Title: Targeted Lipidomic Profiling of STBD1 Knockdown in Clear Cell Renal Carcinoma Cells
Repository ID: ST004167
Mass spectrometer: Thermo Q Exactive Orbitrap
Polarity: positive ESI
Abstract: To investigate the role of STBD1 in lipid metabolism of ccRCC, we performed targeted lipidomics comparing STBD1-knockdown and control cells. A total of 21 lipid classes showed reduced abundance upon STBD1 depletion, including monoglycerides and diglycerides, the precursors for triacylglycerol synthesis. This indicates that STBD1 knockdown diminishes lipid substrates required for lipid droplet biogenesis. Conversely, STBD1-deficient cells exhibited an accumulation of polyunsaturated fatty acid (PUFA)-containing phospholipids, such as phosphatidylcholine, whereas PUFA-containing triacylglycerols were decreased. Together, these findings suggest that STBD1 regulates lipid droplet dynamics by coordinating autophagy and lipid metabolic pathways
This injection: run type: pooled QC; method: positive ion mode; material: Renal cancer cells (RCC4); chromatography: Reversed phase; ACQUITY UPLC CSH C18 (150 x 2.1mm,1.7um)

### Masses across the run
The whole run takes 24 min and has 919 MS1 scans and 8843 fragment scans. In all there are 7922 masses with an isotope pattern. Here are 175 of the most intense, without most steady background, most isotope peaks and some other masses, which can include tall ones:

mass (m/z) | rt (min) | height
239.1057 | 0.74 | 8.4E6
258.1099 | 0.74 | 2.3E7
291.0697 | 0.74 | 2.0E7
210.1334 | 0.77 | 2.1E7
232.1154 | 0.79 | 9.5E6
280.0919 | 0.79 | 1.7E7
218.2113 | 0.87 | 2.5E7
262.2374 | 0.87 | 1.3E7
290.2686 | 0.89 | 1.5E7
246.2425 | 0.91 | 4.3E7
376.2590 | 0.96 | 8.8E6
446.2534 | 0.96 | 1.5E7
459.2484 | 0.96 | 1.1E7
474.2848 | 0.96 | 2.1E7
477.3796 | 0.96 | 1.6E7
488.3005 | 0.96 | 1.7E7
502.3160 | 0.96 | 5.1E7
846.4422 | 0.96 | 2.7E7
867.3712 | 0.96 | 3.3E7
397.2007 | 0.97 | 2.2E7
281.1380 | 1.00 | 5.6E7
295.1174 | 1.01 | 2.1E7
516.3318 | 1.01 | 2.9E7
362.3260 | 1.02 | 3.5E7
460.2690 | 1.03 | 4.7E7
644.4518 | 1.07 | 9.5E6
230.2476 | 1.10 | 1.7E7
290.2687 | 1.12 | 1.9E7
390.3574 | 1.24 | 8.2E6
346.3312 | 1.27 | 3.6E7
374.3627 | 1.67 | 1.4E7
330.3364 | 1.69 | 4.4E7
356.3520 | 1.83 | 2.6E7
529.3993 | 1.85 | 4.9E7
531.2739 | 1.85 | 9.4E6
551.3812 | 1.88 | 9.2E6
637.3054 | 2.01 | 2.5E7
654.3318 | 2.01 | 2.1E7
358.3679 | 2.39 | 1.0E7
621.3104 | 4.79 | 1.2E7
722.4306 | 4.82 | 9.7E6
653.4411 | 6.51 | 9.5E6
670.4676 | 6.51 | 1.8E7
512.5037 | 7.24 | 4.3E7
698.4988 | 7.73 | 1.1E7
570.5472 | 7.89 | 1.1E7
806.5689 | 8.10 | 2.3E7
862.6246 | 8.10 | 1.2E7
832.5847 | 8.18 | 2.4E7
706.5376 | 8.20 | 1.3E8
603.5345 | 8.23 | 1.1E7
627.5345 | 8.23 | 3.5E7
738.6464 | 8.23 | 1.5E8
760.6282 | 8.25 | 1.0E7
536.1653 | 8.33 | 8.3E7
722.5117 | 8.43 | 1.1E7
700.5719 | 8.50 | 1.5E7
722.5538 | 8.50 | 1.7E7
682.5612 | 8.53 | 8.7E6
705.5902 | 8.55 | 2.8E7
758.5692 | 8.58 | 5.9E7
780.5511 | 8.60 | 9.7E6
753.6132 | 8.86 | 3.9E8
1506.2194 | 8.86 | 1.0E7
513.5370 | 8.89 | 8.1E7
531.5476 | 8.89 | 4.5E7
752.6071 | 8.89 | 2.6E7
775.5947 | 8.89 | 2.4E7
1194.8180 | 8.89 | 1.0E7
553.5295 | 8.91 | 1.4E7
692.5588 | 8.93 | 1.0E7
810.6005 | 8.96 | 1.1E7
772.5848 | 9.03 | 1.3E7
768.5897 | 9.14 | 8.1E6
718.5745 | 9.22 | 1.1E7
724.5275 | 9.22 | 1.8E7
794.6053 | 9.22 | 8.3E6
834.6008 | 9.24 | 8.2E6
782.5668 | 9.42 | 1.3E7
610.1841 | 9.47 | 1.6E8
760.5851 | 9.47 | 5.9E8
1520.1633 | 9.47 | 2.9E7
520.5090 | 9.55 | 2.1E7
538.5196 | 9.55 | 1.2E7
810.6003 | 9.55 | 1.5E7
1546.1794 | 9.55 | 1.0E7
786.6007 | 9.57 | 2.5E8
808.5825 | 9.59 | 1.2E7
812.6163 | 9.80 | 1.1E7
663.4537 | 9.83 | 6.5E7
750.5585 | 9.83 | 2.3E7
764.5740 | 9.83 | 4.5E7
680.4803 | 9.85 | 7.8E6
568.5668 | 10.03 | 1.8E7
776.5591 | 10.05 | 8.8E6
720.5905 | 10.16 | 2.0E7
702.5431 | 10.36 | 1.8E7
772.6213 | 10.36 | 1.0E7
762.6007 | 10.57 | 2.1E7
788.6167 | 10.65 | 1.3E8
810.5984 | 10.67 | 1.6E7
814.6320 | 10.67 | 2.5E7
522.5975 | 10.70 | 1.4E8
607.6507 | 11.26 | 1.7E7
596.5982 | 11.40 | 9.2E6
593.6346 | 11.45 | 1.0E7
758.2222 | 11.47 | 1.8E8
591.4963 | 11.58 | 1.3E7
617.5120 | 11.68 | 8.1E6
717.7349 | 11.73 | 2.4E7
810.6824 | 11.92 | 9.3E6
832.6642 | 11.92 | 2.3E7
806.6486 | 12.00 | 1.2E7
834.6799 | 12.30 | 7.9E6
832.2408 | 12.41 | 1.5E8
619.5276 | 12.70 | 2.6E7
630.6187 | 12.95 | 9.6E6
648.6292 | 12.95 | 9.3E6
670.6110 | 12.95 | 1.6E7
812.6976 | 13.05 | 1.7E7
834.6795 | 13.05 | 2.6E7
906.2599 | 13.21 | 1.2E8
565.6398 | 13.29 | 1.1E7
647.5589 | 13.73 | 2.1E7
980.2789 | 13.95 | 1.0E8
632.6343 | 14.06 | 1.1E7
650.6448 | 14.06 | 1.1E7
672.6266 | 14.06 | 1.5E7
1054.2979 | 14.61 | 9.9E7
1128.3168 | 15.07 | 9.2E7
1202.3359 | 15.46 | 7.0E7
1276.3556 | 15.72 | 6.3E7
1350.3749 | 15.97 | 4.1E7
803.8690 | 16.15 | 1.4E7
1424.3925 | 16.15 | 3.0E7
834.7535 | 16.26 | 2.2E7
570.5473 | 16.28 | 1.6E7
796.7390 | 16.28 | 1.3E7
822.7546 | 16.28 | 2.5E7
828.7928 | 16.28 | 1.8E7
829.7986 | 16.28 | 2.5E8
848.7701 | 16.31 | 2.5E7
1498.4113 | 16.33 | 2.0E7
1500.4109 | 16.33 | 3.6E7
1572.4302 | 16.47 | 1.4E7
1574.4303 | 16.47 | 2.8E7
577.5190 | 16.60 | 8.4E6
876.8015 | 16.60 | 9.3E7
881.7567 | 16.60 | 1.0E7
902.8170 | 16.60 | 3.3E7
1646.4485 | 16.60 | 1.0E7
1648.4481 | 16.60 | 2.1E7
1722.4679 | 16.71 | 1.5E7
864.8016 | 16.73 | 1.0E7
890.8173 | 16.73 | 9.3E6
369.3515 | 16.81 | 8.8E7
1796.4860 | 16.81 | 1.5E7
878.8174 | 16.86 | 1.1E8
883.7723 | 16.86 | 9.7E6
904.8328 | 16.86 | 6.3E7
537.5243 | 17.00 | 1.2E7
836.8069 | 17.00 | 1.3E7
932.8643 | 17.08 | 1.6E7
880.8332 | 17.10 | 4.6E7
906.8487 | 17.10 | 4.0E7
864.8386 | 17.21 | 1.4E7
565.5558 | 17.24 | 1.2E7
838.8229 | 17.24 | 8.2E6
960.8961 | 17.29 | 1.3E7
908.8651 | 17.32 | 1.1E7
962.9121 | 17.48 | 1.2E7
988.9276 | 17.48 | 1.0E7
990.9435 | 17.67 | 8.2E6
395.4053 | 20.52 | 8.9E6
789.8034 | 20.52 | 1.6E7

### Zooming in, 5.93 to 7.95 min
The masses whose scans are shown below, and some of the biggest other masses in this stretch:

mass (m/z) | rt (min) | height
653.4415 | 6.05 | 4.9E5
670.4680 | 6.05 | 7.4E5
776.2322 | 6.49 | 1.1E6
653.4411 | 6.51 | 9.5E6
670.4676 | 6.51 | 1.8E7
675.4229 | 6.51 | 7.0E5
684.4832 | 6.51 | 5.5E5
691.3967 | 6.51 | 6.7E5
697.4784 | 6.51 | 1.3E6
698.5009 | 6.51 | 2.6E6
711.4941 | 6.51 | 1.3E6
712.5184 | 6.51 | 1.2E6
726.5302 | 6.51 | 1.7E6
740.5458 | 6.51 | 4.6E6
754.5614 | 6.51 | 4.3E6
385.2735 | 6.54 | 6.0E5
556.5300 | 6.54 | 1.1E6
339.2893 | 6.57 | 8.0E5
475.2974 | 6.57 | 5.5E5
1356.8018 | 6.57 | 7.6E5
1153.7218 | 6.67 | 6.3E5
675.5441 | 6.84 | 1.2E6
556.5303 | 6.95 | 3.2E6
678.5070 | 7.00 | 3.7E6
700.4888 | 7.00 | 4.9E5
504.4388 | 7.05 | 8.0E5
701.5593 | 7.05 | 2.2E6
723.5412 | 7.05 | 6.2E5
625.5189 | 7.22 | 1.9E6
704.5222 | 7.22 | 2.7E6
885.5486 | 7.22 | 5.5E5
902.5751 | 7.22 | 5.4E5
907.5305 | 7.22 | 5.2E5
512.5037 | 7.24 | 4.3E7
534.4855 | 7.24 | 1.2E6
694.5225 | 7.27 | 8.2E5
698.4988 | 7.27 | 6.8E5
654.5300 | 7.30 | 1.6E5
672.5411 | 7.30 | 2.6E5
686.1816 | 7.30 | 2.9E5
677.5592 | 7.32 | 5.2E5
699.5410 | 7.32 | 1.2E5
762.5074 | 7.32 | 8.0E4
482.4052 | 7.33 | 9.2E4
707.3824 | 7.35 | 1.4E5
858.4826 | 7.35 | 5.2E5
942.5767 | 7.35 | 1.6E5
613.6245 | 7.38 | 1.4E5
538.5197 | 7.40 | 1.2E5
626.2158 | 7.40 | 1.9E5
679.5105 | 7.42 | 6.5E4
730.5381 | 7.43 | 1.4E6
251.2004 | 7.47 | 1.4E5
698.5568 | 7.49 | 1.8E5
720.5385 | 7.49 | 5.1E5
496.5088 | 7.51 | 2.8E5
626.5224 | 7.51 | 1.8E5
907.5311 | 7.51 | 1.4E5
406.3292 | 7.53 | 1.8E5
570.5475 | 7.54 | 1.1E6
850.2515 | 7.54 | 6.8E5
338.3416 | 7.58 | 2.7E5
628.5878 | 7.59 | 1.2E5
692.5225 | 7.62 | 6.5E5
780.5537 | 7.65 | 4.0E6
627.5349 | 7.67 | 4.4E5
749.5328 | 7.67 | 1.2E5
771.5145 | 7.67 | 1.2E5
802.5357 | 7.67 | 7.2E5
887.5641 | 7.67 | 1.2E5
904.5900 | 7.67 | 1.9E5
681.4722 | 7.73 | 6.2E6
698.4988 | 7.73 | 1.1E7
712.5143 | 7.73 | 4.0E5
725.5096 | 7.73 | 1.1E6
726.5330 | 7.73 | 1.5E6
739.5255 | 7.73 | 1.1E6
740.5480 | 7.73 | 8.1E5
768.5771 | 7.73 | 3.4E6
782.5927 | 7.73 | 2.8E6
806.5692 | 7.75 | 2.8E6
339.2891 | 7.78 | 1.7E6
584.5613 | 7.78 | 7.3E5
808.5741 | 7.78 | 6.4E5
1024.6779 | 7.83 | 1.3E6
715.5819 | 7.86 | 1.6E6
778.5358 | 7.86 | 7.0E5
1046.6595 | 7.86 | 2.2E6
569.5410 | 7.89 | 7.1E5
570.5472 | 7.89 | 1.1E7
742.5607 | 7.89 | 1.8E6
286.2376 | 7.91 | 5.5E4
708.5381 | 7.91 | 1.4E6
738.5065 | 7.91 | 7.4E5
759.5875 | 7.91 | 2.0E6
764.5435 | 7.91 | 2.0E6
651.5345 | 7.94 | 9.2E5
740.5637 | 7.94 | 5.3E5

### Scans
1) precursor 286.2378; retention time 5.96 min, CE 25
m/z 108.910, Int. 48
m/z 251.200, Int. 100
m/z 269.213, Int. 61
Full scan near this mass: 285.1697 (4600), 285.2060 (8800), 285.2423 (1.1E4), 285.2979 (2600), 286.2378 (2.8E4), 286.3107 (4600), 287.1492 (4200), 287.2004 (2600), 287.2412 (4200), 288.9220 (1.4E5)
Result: Tentative composition C16H32NO3+.

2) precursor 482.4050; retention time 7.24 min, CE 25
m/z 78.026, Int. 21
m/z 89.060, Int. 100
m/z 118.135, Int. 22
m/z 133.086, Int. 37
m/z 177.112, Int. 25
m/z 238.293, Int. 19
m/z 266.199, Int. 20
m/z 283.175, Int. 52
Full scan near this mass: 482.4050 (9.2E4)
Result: Tentatively CCCCCCCCCCCCCOCCOCCOCCOCCOCCOCCO or a related isomer (C25H52O7, [M+NH4]+).

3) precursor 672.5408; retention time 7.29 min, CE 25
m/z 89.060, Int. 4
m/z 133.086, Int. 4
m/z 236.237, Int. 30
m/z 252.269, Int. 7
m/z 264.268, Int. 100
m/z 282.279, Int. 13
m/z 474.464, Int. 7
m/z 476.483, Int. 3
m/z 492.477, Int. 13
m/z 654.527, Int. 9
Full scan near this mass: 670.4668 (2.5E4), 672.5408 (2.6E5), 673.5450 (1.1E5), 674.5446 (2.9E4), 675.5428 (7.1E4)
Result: Level 3: HexCer 32:1;O2 | C38H73NO8 | [M+H]+. Only the total of carbons and double bonds is known.
Peak formulas, by exact mass: 252.269 C17H34N+

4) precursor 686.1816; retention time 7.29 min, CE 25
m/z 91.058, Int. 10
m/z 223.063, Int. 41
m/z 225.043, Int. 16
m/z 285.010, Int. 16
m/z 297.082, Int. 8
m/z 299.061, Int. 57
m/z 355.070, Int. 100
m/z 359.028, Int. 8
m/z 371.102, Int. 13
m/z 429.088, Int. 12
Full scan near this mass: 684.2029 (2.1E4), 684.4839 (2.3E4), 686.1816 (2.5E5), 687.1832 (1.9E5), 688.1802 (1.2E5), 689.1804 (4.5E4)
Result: Reads as siloxane background ion. (p = 0.95)

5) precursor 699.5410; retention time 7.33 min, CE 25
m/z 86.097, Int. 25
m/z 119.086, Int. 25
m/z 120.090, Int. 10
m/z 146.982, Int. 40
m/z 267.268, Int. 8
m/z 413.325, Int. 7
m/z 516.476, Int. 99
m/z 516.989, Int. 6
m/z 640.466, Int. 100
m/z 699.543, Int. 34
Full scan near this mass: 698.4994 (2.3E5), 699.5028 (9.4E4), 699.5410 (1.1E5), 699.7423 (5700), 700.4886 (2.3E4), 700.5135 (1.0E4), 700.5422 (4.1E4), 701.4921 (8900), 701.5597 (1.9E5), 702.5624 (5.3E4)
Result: Composition C37H77N2NaO6P+; not identified further. (p = 0.97). Likely class: Sphingolipids.
Peak formulas, by exact mass: 86.097 C5H12N+; 119.086 C9H11+; 146.982 C2H5NaO4P+; 516.476 C32H63NNaO2+; 699.543 precursor

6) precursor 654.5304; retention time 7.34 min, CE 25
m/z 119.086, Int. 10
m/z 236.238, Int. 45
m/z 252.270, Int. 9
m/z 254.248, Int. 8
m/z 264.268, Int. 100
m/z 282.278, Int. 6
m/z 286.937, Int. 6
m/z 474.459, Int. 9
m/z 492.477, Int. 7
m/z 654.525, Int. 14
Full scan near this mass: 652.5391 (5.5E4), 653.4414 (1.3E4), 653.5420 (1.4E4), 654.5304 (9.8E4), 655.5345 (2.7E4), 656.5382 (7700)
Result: Comes out with scan 3, and the two masses fit one molecule, C38H73NO8, as [M+H]+ there and [M+H-H2O]+ here. The ion is then C38H72NO7+.

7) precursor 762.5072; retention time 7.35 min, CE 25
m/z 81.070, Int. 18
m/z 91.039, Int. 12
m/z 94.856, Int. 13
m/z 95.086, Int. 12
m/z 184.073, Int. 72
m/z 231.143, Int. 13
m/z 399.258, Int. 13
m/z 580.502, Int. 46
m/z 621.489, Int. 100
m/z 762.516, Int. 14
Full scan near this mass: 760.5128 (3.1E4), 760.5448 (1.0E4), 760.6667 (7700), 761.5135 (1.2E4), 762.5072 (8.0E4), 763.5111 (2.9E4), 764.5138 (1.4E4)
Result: Composition C43H73NO8P+; not identified further. (p = 0.99). Likely class: Glycerophospholipids.
Peak formulas, by exact mass: 81.070 C6H9+; 91.039 C3H7O3+; 95.086 C7H11+; 399.258 C28H33NO+•; 762.516 precursor

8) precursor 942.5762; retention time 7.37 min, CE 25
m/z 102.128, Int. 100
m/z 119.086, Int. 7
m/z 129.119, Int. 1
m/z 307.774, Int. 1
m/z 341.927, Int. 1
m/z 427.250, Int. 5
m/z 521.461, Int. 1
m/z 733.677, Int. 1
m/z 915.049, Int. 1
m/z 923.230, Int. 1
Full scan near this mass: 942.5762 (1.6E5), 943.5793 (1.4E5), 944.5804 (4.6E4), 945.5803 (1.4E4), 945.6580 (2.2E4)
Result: Small ions: 119.086 C9H11+, 102.128 C6H16N+.

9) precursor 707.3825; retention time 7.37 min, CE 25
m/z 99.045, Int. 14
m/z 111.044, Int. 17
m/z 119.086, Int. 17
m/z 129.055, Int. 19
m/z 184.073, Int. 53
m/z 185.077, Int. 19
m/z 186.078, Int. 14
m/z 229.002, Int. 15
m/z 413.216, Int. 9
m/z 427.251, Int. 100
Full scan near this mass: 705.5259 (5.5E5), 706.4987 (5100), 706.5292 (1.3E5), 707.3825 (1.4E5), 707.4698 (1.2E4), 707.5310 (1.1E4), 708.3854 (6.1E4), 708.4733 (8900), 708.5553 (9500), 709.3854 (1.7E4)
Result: Small ions: 129.055 C6H9O3+, 119.086 C9H11+, 111.044 C6H7O2+, 99.045 C5H7O2+.

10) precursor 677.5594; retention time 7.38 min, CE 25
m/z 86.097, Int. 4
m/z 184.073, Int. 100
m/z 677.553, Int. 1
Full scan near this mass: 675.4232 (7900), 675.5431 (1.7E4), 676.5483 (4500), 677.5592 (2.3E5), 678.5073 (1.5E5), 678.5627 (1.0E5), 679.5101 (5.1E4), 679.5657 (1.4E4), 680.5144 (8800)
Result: Likely the lipid SM 32:0;O2 (C37H77N2O6P, [M+H]+). (p = 0.83).
Peak formulas, by exact mass: 184.073 C5H15NO4P+

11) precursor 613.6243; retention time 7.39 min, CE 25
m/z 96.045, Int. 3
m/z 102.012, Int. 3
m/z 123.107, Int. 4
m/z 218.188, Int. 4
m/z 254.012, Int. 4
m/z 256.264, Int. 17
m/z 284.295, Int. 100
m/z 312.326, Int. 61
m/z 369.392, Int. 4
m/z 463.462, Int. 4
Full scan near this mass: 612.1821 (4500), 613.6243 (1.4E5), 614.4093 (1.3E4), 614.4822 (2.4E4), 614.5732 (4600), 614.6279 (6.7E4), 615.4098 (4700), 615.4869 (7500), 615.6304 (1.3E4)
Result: Tentative composition C38H81N2O3+.

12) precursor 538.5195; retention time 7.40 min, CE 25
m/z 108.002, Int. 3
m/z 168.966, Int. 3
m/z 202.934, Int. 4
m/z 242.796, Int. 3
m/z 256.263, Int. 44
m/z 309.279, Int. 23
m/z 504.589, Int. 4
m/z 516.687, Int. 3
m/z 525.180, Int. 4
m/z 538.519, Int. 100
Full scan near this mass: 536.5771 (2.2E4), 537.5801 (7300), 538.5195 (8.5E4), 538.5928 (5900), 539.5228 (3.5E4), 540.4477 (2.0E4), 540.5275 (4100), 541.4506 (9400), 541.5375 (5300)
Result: Tentative composition C34H68NO3+. This scan alone may not settle the call.

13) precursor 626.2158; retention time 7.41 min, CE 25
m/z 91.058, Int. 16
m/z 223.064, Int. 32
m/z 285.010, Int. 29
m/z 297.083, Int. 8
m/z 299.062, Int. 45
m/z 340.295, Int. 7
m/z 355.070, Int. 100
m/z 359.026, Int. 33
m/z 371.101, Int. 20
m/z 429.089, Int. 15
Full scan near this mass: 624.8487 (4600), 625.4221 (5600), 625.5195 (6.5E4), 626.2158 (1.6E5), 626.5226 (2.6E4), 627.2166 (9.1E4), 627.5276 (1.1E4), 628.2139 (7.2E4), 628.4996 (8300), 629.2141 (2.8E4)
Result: Reads as siloxane background ion. (p = 0.95)

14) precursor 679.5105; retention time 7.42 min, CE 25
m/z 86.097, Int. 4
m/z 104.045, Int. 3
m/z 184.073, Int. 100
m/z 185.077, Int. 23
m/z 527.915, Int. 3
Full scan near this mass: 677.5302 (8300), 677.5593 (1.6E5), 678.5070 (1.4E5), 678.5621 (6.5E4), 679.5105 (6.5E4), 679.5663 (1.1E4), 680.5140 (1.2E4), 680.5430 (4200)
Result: Likely the lipid PC 28:0 (C36H72NO8P, [M+H]+). What was isolated is the M+1 isotope of that ion. (p = 0.75)

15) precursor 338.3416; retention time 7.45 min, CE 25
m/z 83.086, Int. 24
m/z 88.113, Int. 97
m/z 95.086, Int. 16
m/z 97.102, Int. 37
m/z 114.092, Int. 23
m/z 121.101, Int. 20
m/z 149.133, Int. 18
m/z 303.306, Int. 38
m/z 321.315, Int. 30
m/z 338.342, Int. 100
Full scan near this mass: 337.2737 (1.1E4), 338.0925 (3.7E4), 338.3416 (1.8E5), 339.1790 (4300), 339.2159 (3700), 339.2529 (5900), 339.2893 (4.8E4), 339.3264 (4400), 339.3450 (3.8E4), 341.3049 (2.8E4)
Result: Likely the lipid FA 22:1 amide (C22H43NO, [M+H]+). (p = 0.83).
Peak formulas, by exact mass: 83.086 C6H11+; 88.113 C5H14N+; 95.086 C7H11+; 97.102 C7H13+; 114.092 C6H12NO+; 121.101 C9H13+; 149.133 C11H17+; 303.306 C22H39+ (loss of H2O + NH3); 338.342 precursor

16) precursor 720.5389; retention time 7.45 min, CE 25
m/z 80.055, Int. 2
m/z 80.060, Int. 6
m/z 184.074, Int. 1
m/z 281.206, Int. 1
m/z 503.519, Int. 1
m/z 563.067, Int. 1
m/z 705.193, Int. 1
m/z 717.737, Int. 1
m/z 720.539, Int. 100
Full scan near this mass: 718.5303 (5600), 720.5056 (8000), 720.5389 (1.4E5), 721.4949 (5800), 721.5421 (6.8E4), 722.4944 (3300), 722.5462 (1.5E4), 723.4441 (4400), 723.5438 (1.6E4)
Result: [M+Na]+ of HexCer 34:2;O2, C40H75NO8. Another ion of the same compound would help confirm this. (p = 0.91)

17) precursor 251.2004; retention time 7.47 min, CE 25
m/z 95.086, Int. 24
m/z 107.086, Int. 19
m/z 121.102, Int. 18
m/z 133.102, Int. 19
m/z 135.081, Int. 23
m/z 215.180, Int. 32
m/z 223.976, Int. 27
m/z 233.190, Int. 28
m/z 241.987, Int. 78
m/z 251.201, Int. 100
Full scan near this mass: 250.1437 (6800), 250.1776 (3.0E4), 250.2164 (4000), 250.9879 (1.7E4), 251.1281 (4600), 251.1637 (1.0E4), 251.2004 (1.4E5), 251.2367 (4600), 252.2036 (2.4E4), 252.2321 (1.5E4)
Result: Composition C16H27O2+; not identified further. (p = 0.91).
Peak formulas, by exact mass: 95.086 C7H11+; 107.086 C8H11+; 121.102 C9H13+; 133.102 C10H13+; 135.081 C9H11O+; 215.180 C16H23+ (loss of 2 H2O); 233.190 C16H25O+ (loss of H2O); 251.201 precursor

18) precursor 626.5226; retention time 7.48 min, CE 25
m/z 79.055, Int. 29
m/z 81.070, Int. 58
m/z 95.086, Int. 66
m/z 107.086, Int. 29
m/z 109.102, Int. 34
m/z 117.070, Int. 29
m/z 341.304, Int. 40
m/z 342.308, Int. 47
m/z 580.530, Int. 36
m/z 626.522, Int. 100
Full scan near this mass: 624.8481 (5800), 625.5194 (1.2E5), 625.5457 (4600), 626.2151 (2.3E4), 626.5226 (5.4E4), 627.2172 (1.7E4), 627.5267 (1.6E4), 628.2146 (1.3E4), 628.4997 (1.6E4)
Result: Tentative composition C41H69O4+.

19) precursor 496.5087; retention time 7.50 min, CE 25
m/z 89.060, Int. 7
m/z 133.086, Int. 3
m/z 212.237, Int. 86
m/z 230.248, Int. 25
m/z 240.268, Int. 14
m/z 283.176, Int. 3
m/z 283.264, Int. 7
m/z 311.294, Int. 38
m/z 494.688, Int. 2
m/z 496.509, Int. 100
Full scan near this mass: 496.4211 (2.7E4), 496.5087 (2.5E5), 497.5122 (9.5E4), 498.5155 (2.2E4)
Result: Tentative composition C32H66NO2+. (p = 0.82). Likely class: Fatty Acyls.
Peak formulas, by exact mass: 212.237 C14H30N+; 230.248 C14H32NO+; 283.264 C18H35O2+; 496.509 precursor

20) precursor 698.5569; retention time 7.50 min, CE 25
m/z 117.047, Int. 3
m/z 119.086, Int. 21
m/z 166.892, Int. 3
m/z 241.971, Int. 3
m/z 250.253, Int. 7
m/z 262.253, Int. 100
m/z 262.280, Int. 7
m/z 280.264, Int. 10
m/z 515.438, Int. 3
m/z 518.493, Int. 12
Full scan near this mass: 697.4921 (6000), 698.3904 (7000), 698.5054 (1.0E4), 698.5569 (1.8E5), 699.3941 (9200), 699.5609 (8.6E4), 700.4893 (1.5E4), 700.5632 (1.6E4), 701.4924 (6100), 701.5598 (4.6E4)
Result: Appears at about the same time as scan 16, and together they fit one molecule, C40H75NO8, as [M+Na]+ there and [M+H]+ here. The ion is then C40H76NO8+.

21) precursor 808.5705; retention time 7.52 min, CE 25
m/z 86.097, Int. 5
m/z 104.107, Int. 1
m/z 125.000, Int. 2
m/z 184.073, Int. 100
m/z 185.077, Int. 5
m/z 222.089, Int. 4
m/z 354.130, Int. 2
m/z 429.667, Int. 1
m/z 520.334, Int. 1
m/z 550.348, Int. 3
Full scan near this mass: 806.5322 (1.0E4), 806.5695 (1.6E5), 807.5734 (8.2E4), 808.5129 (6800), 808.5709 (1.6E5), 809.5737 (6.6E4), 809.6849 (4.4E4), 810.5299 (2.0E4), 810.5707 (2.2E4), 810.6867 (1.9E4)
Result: Likely formula C42H82NO11P ([M+H]+, ion C42H83NO11P+). (p = 0.87). Likely class: Glycerophospholipids.
Peak formulas, by exact mass: 86.097 C5H12N+; 184.073 C5H15NO4P+; 222.089 C8H17NO4P+

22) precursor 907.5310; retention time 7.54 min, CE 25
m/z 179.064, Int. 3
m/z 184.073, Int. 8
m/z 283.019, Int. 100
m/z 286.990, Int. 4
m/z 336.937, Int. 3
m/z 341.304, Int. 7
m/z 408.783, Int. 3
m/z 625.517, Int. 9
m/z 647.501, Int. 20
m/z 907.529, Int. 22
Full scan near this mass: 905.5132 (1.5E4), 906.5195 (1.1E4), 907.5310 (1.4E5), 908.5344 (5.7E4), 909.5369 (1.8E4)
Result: Composition C47H81NaO13P+; not identified further.

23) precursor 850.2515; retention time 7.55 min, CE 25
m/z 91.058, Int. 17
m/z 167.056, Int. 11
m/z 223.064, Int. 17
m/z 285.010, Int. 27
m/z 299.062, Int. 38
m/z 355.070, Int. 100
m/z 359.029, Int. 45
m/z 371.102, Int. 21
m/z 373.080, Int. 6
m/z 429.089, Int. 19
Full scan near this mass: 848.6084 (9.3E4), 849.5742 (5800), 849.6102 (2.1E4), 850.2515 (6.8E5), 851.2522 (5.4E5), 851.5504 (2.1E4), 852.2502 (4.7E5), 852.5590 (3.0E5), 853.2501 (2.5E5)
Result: Reads as siloxane background ion. (p = 0.95)

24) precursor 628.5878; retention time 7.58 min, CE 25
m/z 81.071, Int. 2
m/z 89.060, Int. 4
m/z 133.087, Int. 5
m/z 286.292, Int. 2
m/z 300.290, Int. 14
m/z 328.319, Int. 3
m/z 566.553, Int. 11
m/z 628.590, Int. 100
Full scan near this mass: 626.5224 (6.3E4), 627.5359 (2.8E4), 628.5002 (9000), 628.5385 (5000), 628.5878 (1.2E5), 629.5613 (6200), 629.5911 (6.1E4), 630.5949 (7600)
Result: Tentative composition C38H78NO5+. (p = 0.73).
Peak formulas, by exact mass: 81.071 C6H9+; 566.553 C36H72NO3+ (loss of C2H6O2); 628.590 precursor

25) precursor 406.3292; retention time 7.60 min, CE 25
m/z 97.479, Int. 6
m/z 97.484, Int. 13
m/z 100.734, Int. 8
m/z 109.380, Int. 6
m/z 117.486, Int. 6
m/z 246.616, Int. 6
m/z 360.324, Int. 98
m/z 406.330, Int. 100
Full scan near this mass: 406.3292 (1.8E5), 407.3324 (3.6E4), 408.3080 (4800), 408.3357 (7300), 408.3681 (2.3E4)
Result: Tentative composition C23H45NNaO3+. This scan alone may not settle the call.

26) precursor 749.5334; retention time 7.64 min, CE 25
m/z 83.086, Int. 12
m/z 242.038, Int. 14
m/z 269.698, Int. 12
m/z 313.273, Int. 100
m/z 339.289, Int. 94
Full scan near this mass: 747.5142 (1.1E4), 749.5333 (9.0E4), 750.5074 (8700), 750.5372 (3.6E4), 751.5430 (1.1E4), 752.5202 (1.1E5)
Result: Tentative composition C40H78O10P+. This scan alone may not settle the call.

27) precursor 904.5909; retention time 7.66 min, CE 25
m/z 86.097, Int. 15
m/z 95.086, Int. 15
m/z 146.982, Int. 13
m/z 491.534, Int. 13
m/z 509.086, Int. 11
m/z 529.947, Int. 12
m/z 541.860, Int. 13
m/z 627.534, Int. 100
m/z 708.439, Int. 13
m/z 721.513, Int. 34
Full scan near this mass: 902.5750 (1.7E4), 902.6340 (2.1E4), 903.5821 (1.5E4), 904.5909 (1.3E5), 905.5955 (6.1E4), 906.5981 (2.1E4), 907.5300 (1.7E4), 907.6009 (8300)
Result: Tentative composition C47H87NO13P+.

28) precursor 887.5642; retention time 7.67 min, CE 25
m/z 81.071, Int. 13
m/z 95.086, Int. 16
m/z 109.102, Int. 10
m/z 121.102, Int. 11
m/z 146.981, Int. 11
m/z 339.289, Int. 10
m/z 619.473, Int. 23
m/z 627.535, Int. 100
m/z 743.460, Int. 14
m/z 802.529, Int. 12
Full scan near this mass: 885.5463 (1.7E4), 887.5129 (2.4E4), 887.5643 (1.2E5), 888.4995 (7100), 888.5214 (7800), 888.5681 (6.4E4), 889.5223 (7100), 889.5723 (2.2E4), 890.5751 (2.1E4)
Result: Likely formula C47H83O13P ([M+H]+, ion C47H84O13P+). (p = 0.76). Likely class: Glycerophospholipids.
Peak formulas, by exact mass: 81.071 C6H9+; 95.086 C7H11+; 109.102 C8H13+; 121.102 C9H13+; 619.473 C34H68O7P+; 627.535 C41H71O4+

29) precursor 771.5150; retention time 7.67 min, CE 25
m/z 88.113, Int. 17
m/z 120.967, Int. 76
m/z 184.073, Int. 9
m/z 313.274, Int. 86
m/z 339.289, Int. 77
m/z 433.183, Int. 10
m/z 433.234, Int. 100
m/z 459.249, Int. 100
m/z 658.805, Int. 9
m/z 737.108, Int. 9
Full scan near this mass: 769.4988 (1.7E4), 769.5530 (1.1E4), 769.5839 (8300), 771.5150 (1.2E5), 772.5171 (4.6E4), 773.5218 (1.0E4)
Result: Tentative composition C40H77NaO10P+.
Peak formulas, by exact mass: 339.289 C19H40NaO3+; 433.234 C19H39NaO7P+; 459.249 C21H41NaO7P+

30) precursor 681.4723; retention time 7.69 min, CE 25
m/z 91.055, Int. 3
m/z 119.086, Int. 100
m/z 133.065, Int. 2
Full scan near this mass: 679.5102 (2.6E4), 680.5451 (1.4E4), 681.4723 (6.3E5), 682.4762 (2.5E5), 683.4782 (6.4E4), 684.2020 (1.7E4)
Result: Tentative composition C42H65O7+. Another ion of the same compound would help confirm this. (p = 0.71).
Peak formulas, by exact mass: 119.086 C9H11+

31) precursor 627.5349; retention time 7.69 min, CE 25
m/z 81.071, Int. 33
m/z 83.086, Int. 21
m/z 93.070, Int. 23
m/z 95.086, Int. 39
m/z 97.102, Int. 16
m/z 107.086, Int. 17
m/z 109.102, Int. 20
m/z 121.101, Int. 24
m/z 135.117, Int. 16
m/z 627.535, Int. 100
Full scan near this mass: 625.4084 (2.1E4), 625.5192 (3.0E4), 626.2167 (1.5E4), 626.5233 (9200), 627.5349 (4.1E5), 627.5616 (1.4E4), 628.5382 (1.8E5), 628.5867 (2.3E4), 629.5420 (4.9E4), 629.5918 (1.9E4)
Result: Tentative composition C41H71O4+. (p = 0.87). Likely class: Glycerolipids.
Peak formulas, by exact mass: 81.071 C6H9+; 83.086 C6H11+; 93.070 C7H9+; 95.086 C7H11+; 97.102 C7H13+; 107.086 C8H11+; 109.102 C8H13+; 121.101 C9H13+; 135.117 C10H15+; 627.535 precursor

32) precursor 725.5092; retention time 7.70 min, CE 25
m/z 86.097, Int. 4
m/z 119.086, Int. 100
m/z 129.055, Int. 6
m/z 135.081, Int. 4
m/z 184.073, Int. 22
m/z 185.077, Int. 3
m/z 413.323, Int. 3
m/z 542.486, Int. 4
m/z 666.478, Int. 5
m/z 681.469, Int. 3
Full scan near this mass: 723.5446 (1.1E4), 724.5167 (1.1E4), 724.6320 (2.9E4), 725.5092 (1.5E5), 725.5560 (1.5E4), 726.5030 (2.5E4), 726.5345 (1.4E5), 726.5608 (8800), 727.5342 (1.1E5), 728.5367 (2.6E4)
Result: Small ions: 129.055 C6H9O3+, 119.086 C9H11+.

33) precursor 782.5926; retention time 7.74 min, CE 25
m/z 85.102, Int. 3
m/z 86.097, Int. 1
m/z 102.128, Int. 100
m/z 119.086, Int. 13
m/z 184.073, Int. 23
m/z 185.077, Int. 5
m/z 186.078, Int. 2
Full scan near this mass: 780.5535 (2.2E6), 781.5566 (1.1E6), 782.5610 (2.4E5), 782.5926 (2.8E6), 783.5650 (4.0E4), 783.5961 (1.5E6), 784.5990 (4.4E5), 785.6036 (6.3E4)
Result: Small ions: 119.086 C9H11+, 102.128 C6H16N+.

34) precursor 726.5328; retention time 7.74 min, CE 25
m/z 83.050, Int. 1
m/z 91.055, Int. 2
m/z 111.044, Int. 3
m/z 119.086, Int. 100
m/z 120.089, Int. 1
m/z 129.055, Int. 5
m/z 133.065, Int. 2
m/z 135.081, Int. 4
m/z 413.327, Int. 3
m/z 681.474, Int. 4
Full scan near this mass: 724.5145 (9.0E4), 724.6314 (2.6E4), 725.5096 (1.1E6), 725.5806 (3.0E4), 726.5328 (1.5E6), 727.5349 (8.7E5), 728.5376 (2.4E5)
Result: Small ions: 119.086 C9H11+. Candidate ion formulas, none certain: C44H72NO7+, score 0.22.

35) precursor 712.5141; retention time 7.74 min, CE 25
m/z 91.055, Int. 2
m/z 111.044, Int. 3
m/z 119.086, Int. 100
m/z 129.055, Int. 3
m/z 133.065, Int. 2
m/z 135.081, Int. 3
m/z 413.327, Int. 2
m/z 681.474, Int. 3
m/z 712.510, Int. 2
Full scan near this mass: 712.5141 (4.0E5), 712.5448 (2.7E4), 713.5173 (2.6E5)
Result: Small ions: 119.086 C9H11+. Candidate ion formulas, none certain: C43H70NO7+, score 0.86. If right, neutral C43H69NO7, [M+H]+.

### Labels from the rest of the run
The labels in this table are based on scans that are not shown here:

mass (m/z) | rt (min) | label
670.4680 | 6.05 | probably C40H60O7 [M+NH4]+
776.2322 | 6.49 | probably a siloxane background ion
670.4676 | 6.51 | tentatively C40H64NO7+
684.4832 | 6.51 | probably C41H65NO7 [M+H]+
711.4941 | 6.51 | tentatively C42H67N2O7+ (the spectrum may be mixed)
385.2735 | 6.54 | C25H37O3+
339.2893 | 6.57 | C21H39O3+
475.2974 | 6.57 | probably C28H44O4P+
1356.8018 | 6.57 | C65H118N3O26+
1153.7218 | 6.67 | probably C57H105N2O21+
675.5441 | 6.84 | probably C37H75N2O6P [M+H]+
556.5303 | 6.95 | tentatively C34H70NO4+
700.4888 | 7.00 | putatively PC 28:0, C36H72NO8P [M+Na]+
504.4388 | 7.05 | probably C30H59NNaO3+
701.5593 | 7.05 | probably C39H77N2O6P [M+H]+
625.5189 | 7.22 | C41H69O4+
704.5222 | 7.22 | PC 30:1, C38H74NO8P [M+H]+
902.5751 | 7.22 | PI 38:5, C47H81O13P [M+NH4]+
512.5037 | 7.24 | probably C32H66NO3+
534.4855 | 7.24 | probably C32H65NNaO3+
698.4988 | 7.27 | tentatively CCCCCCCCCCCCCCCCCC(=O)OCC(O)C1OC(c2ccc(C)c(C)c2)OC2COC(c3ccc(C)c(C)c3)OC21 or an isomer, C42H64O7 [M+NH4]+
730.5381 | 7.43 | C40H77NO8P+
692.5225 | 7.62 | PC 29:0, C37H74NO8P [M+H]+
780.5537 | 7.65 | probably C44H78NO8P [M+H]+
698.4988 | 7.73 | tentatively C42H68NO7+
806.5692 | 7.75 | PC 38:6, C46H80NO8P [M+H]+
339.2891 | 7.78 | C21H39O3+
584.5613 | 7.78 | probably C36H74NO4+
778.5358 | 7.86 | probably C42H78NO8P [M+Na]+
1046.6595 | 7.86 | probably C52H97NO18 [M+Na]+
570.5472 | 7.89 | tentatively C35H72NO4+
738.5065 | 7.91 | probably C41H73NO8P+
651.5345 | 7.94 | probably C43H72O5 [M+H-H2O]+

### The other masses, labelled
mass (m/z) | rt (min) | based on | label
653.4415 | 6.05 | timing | probably [M+H]+ of the molecule that gives 670.4680 (C40H60O7)
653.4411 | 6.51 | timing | probably [M+H]+ of the molecule that gives 670.4676 (tentatively C40H60O7)
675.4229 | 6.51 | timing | probably [M+Na]+ of the molecule that gives 670.4676 (tentatively C40H60O7)
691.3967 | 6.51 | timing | probably [M+K]+ of the molecule that gives 670.4676 (tentatively C40H60O7)
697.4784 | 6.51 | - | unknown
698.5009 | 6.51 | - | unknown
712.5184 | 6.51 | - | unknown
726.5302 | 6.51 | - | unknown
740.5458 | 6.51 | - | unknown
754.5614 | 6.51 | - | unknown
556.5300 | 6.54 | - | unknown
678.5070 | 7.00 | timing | probably [M+H]+ of the molecule that gives 700.4888 (putatively PC 28:0)
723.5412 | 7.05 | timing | probably [M+Na]+ of the molecule that gives 701.5593 (C39H77N2O6P)
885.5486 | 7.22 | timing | probably [M+H]+ of the molecule that gives 902.5751 (PI 38:5)
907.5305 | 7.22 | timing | probably [M+Na]+ of the molecule that gives 902.5751 (PI 38:5)
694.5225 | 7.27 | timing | probably [M+Na]+ of the molecule that gives 672.5411 (HexCer 32:1;O2)
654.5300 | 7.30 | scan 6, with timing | probably [M+H-H2O]+ of the molecule that gives 672.5411 (HexCer 32:1;O2)
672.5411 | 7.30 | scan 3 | HexCer 32:1;O2, C38H73NO8 [M+H]+
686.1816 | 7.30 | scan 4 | probably a siloxane background ion
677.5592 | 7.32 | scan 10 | likely SM 32:0;O2, C37H77N2O6P [M+H]+
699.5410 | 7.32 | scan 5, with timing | probably [M+Na]+ of the molecule that gives 677.5592 (likely SM 32:0;O2)
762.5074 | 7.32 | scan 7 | C43H73NO8P+
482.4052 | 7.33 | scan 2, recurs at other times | tentatively CCCCCCCCCCCCCOCCOCCOCCOCCOCCOCCO or an isomer, C25H52O7 [M+NH4]+, usually a lab contaminant (perhaps background, or a peak's tail)
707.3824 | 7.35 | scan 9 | unknown
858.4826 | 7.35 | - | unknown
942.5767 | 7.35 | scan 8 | unknown
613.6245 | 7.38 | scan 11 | tentatively C38H81N2O3+
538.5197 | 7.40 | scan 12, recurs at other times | tentatively C34H68NO3+ (perhaps background, or a peak's tail)
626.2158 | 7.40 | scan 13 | probably a siloxane background ion
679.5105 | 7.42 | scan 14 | perhaps an isotope peak of C36H73NO8P+
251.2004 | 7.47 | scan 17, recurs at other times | C16H27O2+ (perhaps background, or a peak's tail)
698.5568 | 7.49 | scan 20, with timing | probably [M+H]+ of the molecule that gives 720.5385 (likely HexCer 34:2;O2)
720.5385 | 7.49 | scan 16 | likely HexCer 34:2;O2, C40H75NO8 [M+Na]+
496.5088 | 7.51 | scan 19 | tentatively C32H66NO2+
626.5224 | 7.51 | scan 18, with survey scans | probably an isotope peak of 625.5193
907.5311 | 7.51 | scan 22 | probably C47H81NaO13P+
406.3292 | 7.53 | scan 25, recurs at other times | tentatively C23H45NNaO3+ (perhaps background, or a peak's tail)
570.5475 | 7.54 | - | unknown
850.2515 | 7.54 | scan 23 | probably a siloxane background ion
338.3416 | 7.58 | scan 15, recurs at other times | likely FA 22:1 amide, C22H43NO [M+H]+, usually a lab contaminant (perhaps background, or a peak's tail)
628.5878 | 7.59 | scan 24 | tentatively C38H78NO5+
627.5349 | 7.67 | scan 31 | tentatively C41H71O4+
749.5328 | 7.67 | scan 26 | tentatively C40H78O10P+
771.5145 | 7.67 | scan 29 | tentatively C40H77NaO10P+
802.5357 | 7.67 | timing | probably [M+Na]+ of the molecule that gives 780.5537 (C44H78NO8P)
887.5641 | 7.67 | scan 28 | probably C47H83O13P [M+H]+
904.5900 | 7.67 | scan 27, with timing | probably [M+NH4]+ of the molecule that gives 887.5641 (C47H83O13P)
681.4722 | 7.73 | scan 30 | tentatively C42H65O7+
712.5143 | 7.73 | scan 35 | unknown
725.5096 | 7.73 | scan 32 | unknown
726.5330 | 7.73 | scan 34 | unknown
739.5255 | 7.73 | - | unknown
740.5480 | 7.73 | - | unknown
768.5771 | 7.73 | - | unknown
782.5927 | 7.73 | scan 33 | unknown
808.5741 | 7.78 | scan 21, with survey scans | probably an isotope peak of 806.5692, and not the ion that its scan alone suggests
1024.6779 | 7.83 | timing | probably [M+H]+ of the molecule that gives 1046.6595 (C52H97NO18)
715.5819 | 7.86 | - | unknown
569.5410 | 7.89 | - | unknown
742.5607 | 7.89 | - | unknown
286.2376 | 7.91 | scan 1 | tentatively C16H32NO3+
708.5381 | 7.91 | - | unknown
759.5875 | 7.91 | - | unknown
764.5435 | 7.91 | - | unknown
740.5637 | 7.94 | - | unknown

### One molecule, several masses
- At 6.05 min, 2 masses probably come from one molecule, C40H60O7: 670.4680 [M+NH4]+ and 653.4415 [M+H]+.
- At 6.51 min, 4 masses probably come from one molecule, C40H60O7: 670.4676 [M+NH4]+, 653.4411 [M+H]+, 675.4229 [M+Na]+ and 691.3967 [M+K]+.
- At 7.00 min, 2 masses probably come from one molecule, putatively PC 28:0 (C36H72NO8P): 700.4888 [M+Na]+ and 678.5070 [M+H]+.
- At 7.05 min, 2 masses probably come from one molecule, C39H77N2O6P: 701.5593 [M+H]+ and 723.5412 [M+Na]+.
- At 7.22 min, 3 masses probably come from one molecule, PI 38:5 (C47H81O13P): 902.5751 [M+NH4]+, 885.5486 [M+H]+ and 907.5305 [M+Na]+.
- At 7.30 min, 3 masses probably come from one molecule, HexCer 32:1;O2 (C38H73NO8): 672.5411 [M+H]+, 694.5225 [M+Na]+ and 654.5300 [M+H-H2O]+.
- At 7.32 min, 2 masses probably come from one molecule, likely SM 32:0;O2 (C37H77N2O6P): 677.5592 [M+H]+ and 699.5410 [M+Na]+.
- At 7.49 min, 2 masses probably come from one molecule, likely HexCer 34:2;O2 (C40H75NO8): 720.5385 [M+Na]+ and 698.5568 [M+H]+.
- At 7.65 min, 2 masses probably come from one molecule, C44H78NO8P: 780.5537 [M+H]+ and 802.5357 [M+Na]+.
- At 7.67 min, 2 masses probably come from one molecule, C47H83O13P: 887.5641 [M+H]+ and 904.5900 [M+NH4]+.
- At 7.86 min, 2 masses probably come from one molecule, C52H97NO18: 1046.6595 [M+Na]+ and 1024.6779 [M+H]+.